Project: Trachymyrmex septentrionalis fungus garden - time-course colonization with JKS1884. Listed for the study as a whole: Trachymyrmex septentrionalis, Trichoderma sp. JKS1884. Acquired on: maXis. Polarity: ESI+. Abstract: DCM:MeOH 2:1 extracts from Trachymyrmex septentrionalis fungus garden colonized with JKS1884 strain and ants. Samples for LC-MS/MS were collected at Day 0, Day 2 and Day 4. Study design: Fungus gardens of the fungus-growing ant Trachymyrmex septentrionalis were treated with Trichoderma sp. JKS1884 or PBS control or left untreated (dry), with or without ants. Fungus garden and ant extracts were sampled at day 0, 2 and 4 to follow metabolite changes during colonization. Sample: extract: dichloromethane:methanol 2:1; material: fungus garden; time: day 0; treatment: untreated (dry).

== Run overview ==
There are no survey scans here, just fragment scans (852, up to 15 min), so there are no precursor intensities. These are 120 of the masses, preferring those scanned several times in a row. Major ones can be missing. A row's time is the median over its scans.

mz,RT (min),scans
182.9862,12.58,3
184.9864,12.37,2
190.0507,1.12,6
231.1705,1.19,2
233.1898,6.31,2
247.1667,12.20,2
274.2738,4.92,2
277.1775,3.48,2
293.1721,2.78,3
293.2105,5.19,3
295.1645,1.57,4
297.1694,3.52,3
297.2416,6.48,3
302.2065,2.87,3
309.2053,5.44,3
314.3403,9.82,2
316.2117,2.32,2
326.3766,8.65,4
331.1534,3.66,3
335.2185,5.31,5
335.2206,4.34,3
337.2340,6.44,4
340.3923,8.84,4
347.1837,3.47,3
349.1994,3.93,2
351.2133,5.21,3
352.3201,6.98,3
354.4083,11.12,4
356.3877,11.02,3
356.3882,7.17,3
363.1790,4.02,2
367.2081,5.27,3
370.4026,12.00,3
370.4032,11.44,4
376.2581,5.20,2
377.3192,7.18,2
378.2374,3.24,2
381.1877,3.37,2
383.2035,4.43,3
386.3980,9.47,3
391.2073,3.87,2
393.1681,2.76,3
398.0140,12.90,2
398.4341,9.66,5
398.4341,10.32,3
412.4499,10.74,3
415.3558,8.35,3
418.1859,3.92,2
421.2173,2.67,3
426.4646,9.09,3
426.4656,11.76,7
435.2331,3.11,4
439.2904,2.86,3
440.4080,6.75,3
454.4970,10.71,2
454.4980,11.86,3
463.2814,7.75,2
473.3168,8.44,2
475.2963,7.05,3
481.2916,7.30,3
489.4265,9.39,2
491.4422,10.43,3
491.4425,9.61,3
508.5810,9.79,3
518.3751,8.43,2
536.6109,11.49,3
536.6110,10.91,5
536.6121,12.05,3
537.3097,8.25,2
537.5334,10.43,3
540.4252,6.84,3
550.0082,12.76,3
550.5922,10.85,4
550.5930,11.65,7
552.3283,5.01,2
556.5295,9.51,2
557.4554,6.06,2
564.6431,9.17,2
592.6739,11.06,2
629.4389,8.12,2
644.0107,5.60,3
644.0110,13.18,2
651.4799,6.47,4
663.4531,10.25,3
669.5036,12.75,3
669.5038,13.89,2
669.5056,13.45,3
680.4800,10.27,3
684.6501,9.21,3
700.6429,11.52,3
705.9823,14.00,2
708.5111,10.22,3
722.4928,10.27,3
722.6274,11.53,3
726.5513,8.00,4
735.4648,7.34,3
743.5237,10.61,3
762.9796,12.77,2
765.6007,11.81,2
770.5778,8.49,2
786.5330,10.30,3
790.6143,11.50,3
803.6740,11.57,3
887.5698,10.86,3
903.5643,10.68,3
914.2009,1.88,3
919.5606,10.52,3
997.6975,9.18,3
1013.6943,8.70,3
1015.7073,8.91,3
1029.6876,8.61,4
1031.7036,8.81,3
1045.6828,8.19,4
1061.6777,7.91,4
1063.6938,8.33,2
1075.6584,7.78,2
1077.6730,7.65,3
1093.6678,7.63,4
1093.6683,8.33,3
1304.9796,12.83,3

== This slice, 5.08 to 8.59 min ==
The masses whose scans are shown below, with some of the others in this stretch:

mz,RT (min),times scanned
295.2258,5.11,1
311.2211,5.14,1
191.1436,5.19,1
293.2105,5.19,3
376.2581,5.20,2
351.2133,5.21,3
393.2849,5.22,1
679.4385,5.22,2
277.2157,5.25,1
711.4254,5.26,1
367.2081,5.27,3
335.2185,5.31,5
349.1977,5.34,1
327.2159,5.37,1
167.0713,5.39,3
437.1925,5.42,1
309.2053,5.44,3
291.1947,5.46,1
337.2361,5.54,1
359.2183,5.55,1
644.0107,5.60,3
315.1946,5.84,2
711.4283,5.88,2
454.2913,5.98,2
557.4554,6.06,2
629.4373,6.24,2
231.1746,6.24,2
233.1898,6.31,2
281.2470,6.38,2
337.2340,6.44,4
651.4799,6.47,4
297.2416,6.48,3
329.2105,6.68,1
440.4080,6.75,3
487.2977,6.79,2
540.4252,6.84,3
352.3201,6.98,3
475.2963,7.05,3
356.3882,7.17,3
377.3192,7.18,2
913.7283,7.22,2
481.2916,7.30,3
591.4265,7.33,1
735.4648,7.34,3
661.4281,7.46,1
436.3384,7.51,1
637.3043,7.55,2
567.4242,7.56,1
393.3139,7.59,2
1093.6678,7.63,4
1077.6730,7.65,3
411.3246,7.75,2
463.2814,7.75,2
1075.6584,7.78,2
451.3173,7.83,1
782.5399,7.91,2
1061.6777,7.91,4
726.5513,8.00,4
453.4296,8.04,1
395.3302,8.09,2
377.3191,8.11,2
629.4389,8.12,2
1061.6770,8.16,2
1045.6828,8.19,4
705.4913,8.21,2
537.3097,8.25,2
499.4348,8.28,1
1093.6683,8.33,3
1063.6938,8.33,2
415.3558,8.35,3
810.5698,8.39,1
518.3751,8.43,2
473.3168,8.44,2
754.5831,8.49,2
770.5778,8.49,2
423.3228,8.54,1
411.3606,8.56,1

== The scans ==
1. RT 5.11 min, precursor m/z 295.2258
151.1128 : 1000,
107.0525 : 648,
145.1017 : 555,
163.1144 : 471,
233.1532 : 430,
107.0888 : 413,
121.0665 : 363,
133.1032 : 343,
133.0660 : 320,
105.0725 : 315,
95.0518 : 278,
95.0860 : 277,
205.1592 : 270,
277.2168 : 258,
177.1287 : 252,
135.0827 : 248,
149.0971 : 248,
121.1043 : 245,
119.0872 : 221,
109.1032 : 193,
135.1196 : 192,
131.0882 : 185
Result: The ion is C18H31O3+. A better scan would help confirm this.

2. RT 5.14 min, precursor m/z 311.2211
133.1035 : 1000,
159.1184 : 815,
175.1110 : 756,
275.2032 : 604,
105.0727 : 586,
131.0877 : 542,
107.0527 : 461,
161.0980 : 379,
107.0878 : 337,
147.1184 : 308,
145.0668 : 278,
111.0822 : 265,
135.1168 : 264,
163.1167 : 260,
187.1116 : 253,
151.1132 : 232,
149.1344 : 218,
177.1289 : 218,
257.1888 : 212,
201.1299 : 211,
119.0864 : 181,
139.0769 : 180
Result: The ion is C18H31O4+. A better scan would help confirm this. Some main peaks are unassigned, so the spectrum may be mixed.

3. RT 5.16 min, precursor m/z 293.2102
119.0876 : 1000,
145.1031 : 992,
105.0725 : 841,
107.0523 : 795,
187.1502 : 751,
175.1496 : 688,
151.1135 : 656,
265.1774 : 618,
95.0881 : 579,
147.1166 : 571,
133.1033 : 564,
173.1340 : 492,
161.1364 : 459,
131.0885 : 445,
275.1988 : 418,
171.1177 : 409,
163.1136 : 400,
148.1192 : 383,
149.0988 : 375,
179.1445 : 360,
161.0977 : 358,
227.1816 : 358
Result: The ion is C18H29O3+. Some main peaks are unassigned, so the spectrum may be mixed.

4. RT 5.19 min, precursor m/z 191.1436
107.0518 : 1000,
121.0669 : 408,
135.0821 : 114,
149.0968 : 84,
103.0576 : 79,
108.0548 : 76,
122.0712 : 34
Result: Losses from the precursor: C4H8 to 135.0821. By mass alone: 135.0821 C9H11O+. No formula scored well. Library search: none.

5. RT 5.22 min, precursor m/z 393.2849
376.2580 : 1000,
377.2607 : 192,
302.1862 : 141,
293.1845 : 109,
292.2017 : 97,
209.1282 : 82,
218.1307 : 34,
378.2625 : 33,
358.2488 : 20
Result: The ion is C21H37N4O3+. This ion alone may not settle the call.

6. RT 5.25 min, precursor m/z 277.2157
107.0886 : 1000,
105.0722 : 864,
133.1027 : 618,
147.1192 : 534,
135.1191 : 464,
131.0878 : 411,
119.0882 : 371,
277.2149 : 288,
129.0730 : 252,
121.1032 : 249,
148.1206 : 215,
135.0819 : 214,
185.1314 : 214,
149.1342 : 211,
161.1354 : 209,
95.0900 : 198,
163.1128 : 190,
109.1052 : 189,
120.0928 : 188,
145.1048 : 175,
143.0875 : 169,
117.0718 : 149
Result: The ion is C18H29O2+. A better scan would help confirm this. Some main peaks are unassigned, so the spectrum may be mixed.

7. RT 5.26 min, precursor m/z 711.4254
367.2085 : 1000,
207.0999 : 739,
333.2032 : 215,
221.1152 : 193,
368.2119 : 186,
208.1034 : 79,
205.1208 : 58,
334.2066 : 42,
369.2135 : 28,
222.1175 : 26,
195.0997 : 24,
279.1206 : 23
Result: Tentative composition C36H64NaO12+.
Assigned peaks:
  205.1208: C11H18NaO2+
  207.0999: C10H16NaO3+
  221.1152: C11H18NaO3+
  333.2032: C18H30NaO4+
  367.2085: C27H27O+

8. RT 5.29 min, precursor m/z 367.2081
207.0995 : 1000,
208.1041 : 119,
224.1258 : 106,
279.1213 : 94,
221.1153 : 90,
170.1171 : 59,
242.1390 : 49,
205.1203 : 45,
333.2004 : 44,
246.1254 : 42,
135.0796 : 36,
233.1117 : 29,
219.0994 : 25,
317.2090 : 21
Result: A weak lead: FA 18:2;O4, C18H32O6, [M+Na]+.
Assigned peaks:
  205.1203: C11H18NaO2+
  207.0995: C10H16NaO3+
  221.1153: C11H18NaO3+
  279.1213: C13H20NaO5+ loss of C5H12O

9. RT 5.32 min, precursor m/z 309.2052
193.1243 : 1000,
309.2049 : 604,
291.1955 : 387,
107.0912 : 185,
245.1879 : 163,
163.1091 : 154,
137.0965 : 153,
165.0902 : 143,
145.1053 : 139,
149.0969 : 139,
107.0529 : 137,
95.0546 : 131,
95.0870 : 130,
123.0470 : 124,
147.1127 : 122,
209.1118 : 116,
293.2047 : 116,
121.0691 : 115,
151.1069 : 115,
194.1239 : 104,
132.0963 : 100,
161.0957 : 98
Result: Losses from the precursor: H2O to 291.1955. Formula candidates: C18H29O4+, score 0.86. If C18H29O4+: peaks explained: 291.1955 C18H27O3+, 193.1243 C12H17O2+, 149.0969 C10H13O+, 137.0965 C9H13O+, 95.0870 C7H11+. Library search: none.

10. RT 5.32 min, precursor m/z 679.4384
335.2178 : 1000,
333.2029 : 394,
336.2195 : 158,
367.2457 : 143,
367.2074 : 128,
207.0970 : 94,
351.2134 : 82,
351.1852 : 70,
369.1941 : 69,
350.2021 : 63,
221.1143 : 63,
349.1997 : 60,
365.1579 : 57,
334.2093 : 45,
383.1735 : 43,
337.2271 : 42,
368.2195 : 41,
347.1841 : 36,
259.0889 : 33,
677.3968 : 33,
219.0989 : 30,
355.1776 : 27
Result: Tentative composition C36H64NaO10+. A better scan would help confirm this.

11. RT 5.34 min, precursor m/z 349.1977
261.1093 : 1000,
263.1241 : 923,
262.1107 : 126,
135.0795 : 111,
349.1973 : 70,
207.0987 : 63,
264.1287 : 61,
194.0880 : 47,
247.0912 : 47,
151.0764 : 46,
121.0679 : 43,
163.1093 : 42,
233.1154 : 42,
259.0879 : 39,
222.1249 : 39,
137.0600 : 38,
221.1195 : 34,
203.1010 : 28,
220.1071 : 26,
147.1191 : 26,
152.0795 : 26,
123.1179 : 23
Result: Tentative composition C18H30NaO5+. This ion alone may not settle the call.
Assigned peaks:
  135.0795: C7H12NaO+
  151.0764: C9H11O2+
  163.1093: C9H16NaO+
  233.1154: C12H18NaO3+
  261.1093: C13H18NaO4+ loss of C5H12O
  349.1973: precursor

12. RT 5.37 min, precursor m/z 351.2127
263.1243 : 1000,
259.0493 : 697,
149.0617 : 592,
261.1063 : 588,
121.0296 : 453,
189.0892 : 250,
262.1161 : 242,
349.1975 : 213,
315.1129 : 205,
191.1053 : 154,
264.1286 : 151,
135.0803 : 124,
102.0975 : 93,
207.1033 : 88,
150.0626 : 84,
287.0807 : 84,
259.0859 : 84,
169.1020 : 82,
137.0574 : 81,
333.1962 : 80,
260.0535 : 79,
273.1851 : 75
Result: Tentative composition C18H32NaO5+. A better scan would help confirm this.

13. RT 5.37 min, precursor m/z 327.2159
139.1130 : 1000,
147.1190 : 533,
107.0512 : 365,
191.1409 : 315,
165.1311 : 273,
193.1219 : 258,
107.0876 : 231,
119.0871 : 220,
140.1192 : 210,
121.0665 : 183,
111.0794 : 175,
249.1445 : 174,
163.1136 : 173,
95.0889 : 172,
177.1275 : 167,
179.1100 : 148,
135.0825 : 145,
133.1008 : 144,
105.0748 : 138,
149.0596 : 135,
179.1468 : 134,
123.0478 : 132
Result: Tentative composition C18H31O5+. A better scan would help confirm this.

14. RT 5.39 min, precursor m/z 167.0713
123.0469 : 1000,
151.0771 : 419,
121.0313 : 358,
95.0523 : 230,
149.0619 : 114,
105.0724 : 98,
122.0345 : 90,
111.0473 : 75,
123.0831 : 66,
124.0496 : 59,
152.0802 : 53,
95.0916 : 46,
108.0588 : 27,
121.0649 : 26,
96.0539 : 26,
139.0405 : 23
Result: Losses from the precursor: H2O to 149.0619, C2H6O to 121.0313. By mass alone: 151.0771 C9H11O2+. No formula scored well. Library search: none.

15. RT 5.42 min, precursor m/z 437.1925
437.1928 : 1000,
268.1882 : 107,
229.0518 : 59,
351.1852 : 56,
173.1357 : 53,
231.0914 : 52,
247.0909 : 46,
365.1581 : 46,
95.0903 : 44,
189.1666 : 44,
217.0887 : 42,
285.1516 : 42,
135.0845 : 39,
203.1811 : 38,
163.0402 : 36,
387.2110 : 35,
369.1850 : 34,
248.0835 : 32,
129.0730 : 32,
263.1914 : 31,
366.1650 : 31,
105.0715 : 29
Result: Tentative composition C24H30NaO6+. This ion alone may not settle the call.

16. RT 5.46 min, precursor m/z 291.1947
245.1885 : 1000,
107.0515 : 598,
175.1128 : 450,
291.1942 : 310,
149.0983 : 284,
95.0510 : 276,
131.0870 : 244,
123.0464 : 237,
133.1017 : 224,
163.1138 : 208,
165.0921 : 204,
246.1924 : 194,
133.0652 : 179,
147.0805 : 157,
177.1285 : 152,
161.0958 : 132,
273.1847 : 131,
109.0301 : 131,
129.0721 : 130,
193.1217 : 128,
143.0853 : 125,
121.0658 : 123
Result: The ion is C18H27O3+. A better scan would help confirm this.

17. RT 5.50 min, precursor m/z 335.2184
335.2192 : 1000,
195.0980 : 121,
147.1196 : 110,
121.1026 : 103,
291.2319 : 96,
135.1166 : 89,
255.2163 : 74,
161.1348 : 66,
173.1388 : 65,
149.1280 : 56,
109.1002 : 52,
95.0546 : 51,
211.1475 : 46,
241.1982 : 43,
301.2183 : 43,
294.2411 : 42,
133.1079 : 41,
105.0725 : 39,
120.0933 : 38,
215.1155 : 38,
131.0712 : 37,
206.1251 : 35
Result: Tentative composition C18H32NaO4+. A better scan would help confirm this.

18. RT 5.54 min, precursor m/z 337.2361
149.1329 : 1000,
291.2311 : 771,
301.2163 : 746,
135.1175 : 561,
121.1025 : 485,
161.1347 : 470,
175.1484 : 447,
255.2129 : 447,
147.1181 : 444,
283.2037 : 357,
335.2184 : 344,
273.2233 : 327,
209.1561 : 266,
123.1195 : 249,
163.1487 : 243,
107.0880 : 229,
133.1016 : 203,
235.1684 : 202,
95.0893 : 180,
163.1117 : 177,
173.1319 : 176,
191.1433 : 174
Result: C20H33O4+; most likely C20H32O4 as [M+H]+. No structure assigned.
Candidates for C20H32O4 [M+H]+, with the chance of each:
  0.23 Dihydroagathic acid, C=C1CCC2C(C)(C(=O)O)CCCC2(C)C1CCC(C)CC(=O)O
  0.77 something else
Assigned peaks:
  121.1025: C9H13+
  133.1016: C10H13+
  135.1175: C10H15+
  147.1181: C11H15+
  149.1329: C11H17+
  163.1117: C11H15O+
  163.1487: C12H19+
  175.1484: C13H19+
  191.1433: C13H19O+
  209.1561: C13H21O2+
  255.2129: C19H27+
  273.2233: C19H29O+ loss of CH2O2 + H2O
  301.2163: C20H29O2+ loss of 2 H2O

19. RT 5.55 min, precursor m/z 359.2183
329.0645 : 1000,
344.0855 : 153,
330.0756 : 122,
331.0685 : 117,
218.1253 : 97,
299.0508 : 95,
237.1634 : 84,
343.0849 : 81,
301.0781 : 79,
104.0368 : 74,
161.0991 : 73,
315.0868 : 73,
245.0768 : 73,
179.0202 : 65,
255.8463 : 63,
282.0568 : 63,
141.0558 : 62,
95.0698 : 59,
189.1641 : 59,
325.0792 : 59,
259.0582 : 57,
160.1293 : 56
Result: Appears at about the same time as scan 18, and the two masses fit one molecule, C20H32O4, as [M+H]+ there and [M+Na]+ here. That would make the ion C20H32NaO4+.

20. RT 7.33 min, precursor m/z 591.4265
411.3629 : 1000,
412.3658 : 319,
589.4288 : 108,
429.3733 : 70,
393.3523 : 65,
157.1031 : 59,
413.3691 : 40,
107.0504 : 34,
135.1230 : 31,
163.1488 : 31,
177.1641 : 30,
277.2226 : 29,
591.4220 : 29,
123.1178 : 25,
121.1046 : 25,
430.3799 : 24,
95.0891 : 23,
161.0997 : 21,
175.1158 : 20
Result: C35H59O7+; most likely C35H58O7 as [M+H]+. No structure assigned.
Candidates for C35H58O7 [M+H]+, with the chance of each:
  0.47 CCC(CCC(C)C1CCC2C3C(=O)C=C4CC(OC5OC(CO)C(O)C(O)C5O)CCC4(C)C3CCC12C)C(C)C
  0.53 something else
Assigned peaks:
  393.3523: C29H45+
  411.3629: C29H47O+
  429.3733: C29H49O2+
  591.4220: precursor

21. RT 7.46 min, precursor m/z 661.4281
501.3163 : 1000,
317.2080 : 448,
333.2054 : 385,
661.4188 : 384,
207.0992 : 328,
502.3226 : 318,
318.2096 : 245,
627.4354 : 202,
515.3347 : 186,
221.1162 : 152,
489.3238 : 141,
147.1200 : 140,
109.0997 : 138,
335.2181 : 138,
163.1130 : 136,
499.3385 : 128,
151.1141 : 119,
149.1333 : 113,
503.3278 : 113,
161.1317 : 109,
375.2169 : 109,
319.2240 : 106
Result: By mass alone: 163.1130 C11H15O+, 149.1333 C11H17+. No formula scored well. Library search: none.

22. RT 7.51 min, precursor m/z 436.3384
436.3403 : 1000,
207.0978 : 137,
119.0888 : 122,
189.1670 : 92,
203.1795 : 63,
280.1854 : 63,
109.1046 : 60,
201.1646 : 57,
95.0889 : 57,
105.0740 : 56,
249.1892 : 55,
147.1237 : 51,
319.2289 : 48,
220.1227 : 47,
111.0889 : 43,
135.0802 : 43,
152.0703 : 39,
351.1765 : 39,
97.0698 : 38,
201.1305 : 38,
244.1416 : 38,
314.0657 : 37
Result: The ion is C24H47NNaO4+. This ion alone may not settle the call.

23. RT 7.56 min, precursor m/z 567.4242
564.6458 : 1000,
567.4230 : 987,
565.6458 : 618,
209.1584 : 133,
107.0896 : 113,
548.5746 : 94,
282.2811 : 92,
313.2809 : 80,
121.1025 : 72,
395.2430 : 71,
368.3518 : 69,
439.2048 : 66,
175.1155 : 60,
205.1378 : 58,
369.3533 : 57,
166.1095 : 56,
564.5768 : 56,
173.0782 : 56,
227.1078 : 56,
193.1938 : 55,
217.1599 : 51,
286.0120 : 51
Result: Tentative composition C31H60NaO7+. This ion alone may not settle the call. Some main peaks are unassigned, so the spectrum may be mixed.

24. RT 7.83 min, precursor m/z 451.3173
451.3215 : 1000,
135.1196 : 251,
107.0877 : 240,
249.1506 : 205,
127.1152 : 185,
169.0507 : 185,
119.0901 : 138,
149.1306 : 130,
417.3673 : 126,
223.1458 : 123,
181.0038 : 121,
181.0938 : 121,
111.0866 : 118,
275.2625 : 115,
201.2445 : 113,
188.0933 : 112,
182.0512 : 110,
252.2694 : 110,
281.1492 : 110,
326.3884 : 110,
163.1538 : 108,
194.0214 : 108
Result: Tentative composition C28H44NaO3+. This ion alone may not settle the call. Some main peaks are unassigned, so the spectrum may be mixed.

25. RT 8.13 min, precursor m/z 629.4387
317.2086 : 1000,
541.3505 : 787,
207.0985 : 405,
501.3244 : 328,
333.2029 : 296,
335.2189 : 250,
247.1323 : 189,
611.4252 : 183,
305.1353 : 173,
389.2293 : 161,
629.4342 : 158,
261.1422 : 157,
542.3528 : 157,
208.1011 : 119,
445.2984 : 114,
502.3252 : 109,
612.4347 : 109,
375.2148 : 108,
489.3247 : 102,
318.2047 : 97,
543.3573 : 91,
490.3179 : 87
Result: Tentative composition C36H62NaO7+.
Assigned peaks:
  247.1323: C13H20NaO3+
  317.2086: C18H30NaO3+
  335.2189: C18H32NaO4+
  375.2148: C20H32NaO5+
  389.2293: C21H34NaO5+
  445.2984: C27H41O5+
  489.3247: C29H45O6+
  501.3244: C28H46NaO6+
  541.3505: C31H50NaO6+ loss of C5H12O

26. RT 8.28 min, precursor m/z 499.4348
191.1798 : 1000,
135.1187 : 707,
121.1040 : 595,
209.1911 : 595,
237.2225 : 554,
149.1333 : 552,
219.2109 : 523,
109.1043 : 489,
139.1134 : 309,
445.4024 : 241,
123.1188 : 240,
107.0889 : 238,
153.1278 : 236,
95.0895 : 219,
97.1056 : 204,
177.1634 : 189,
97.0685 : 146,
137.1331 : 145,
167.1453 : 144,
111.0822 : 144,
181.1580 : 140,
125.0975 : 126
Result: C30H59O5+; most likely C30H58O5 as [M+H]+. No structure assigned.
Assigned peaks:
  125.0975: C8H13O+
  137.1331: C10H17+
  139.1134: C9H15O+
  149.1333: C11H17+
  153.1278: C10H17O+
  191.1798: C14H23+
  209.1911: C14H25O+
  219.2109: C16H27+
  237.2225: C16H29O+

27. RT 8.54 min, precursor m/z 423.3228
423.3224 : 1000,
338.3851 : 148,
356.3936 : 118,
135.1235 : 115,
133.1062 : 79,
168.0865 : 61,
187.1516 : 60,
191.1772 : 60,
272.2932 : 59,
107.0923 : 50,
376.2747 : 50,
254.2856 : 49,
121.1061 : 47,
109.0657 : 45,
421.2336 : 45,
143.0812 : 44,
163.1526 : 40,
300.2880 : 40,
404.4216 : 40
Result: The ion is C27H44NaO2+. This ion alone may not settle the call.

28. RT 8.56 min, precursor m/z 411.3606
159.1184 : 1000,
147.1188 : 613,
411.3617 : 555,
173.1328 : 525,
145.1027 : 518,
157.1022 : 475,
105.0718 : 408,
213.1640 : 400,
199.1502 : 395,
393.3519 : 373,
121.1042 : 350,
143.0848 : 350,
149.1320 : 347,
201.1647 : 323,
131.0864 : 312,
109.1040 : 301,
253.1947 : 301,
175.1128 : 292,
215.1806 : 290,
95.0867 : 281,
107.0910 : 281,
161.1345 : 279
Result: The ion is C29H47O+. Class: Steroids and steroid derivatives.
Assigned peaks:
  95.0867: C7H11+
  131.0864: C10H11+
  145.1027: C11H13+
  157.1022: C12H13+
  159.1184: C12H15+
  173.1328: C13H17+
  175.1128: C12H15O+
  199.1502: C15H19+
  201.1647: C15H21+
  213.1640: C16H21+
  215.1806: C16H23+
  253.1947: C19H25+
  393.3519: C29H45+ loss of H2O
  411.3617: precursor

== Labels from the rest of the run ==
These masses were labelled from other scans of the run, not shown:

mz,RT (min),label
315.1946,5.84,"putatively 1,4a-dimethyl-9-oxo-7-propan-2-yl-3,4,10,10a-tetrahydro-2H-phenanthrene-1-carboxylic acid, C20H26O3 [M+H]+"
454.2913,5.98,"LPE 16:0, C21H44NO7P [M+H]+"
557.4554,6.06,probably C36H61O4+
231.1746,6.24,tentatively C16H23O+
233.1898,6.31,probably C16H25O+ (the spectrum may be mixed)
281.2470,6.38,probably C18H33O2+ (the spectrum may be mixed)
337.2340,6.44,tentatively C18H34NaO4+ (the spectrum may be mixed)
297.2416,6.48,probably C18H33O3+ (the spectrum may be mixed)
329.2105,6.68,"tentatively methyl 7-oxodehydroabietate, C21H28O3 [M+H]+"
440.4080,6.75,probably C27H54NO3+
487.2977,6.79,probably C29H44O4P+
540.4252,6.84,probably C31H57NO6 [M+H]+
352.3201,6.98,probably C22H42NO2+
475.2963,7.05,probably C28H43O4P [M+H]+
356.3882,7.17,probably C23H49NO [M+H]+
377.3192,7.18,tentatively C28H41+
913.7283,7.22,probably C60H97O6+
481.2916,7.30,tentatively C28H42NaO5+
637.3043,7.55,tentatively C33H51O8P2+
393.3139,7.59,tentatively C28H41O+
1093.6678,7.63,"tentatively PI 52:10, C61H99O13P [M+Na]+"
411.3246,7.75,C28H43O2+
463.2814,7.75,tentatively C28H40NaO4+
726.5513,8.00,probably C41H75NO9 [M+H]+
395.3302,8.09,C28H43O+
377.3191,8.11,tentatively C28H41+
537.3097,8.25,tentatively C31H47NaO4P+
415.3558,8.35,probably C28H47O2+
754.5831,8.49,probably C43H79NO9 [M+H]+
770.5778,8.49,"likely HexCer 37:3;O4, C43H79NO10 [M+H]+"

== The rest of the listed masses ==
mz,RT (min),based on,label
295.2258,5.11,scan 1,probably C18H31O3+
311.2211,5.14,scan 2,probably C18H31O4+ (the spectrum may be mixed)
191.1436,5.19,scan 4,unlabelled
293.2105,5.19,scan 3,probably C18H29O3+ (the spectrum may be mixed)
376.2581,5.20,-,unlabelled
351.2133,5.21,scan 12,tentatively C18H32NaO5+
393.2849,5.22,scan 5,probably C21H37N4O3+
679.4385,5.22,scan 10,tentatively C36H64NaO10+
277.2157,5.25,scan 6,probably C18H29O2+ (the spectrum may be mixed)
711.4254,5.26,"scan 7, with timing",probably [2M+Na]+ of the molecule that gives 367.2081 (tentatively FA 18:2;O4)
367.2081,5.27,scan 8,"tentatively FA 18:2;O4, C18H32O6 [M+Na]+"
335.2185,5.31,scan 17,tentatively C18H32NaO4+
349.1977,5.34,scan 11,tentatively C18H30NaO5+
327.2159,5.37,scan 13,tentatively C18H31O5+
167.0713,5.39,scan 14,unlabelled
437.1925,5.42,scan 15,tentatively C24H30NaO6+
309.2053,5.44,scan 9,unlabelled
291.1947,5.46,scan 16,probably C18H27O3+
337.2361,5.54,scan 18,probably C20H32O4 [M+H]+
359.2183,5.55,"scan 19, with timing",probably [M+Na]+ of the molecule that gives 337.2361 (C20H32O4)
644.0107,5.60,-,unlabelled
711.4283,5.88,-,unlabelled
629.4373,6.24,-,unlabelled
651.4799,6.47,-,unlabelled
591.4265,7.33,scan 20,probably C35H58O7 [M+H]+
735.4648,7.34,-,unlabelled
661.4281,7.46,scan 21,unlabelled
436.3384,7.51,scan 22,probably C24H47NNaO4+
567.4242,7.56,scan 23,tentatively C31H60NaO7+ (the spectrum may be mixed)
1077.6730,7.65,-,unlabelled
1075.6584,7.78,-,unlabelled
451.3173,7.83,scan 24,tentatively C28H44NaO3+ (the spectrum may be mixed)
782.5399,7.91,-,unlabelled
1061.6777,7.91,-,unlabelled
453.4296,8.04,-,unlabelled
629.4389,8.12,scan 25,tentatively C36H62NaO7+
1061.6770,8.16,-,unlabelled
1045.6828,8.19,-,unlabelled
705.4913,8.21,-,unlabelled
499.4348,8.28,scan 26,probably C30H58O5 [M+H]+
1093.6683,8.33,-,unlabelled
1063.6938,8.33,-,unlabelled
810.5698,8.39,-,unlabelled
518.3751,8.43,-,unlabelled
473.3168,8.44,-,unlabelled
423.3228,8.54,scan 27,probably C27H44NaO2+
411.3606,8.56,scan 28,C29H47O+

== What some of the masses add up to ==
- At 5.27 min, 2 masses probably come from one molecule, tentatively FA 18:2;O4 (C18H32O6): 367.2081 [M+Na]+ and 711.4254 [2M+Na]+.
- At 5.54 min, 2 masses probably come from one molecule, C20H32O4: 337.2361 [M+H]+ and 359.2183 [M+Na]+.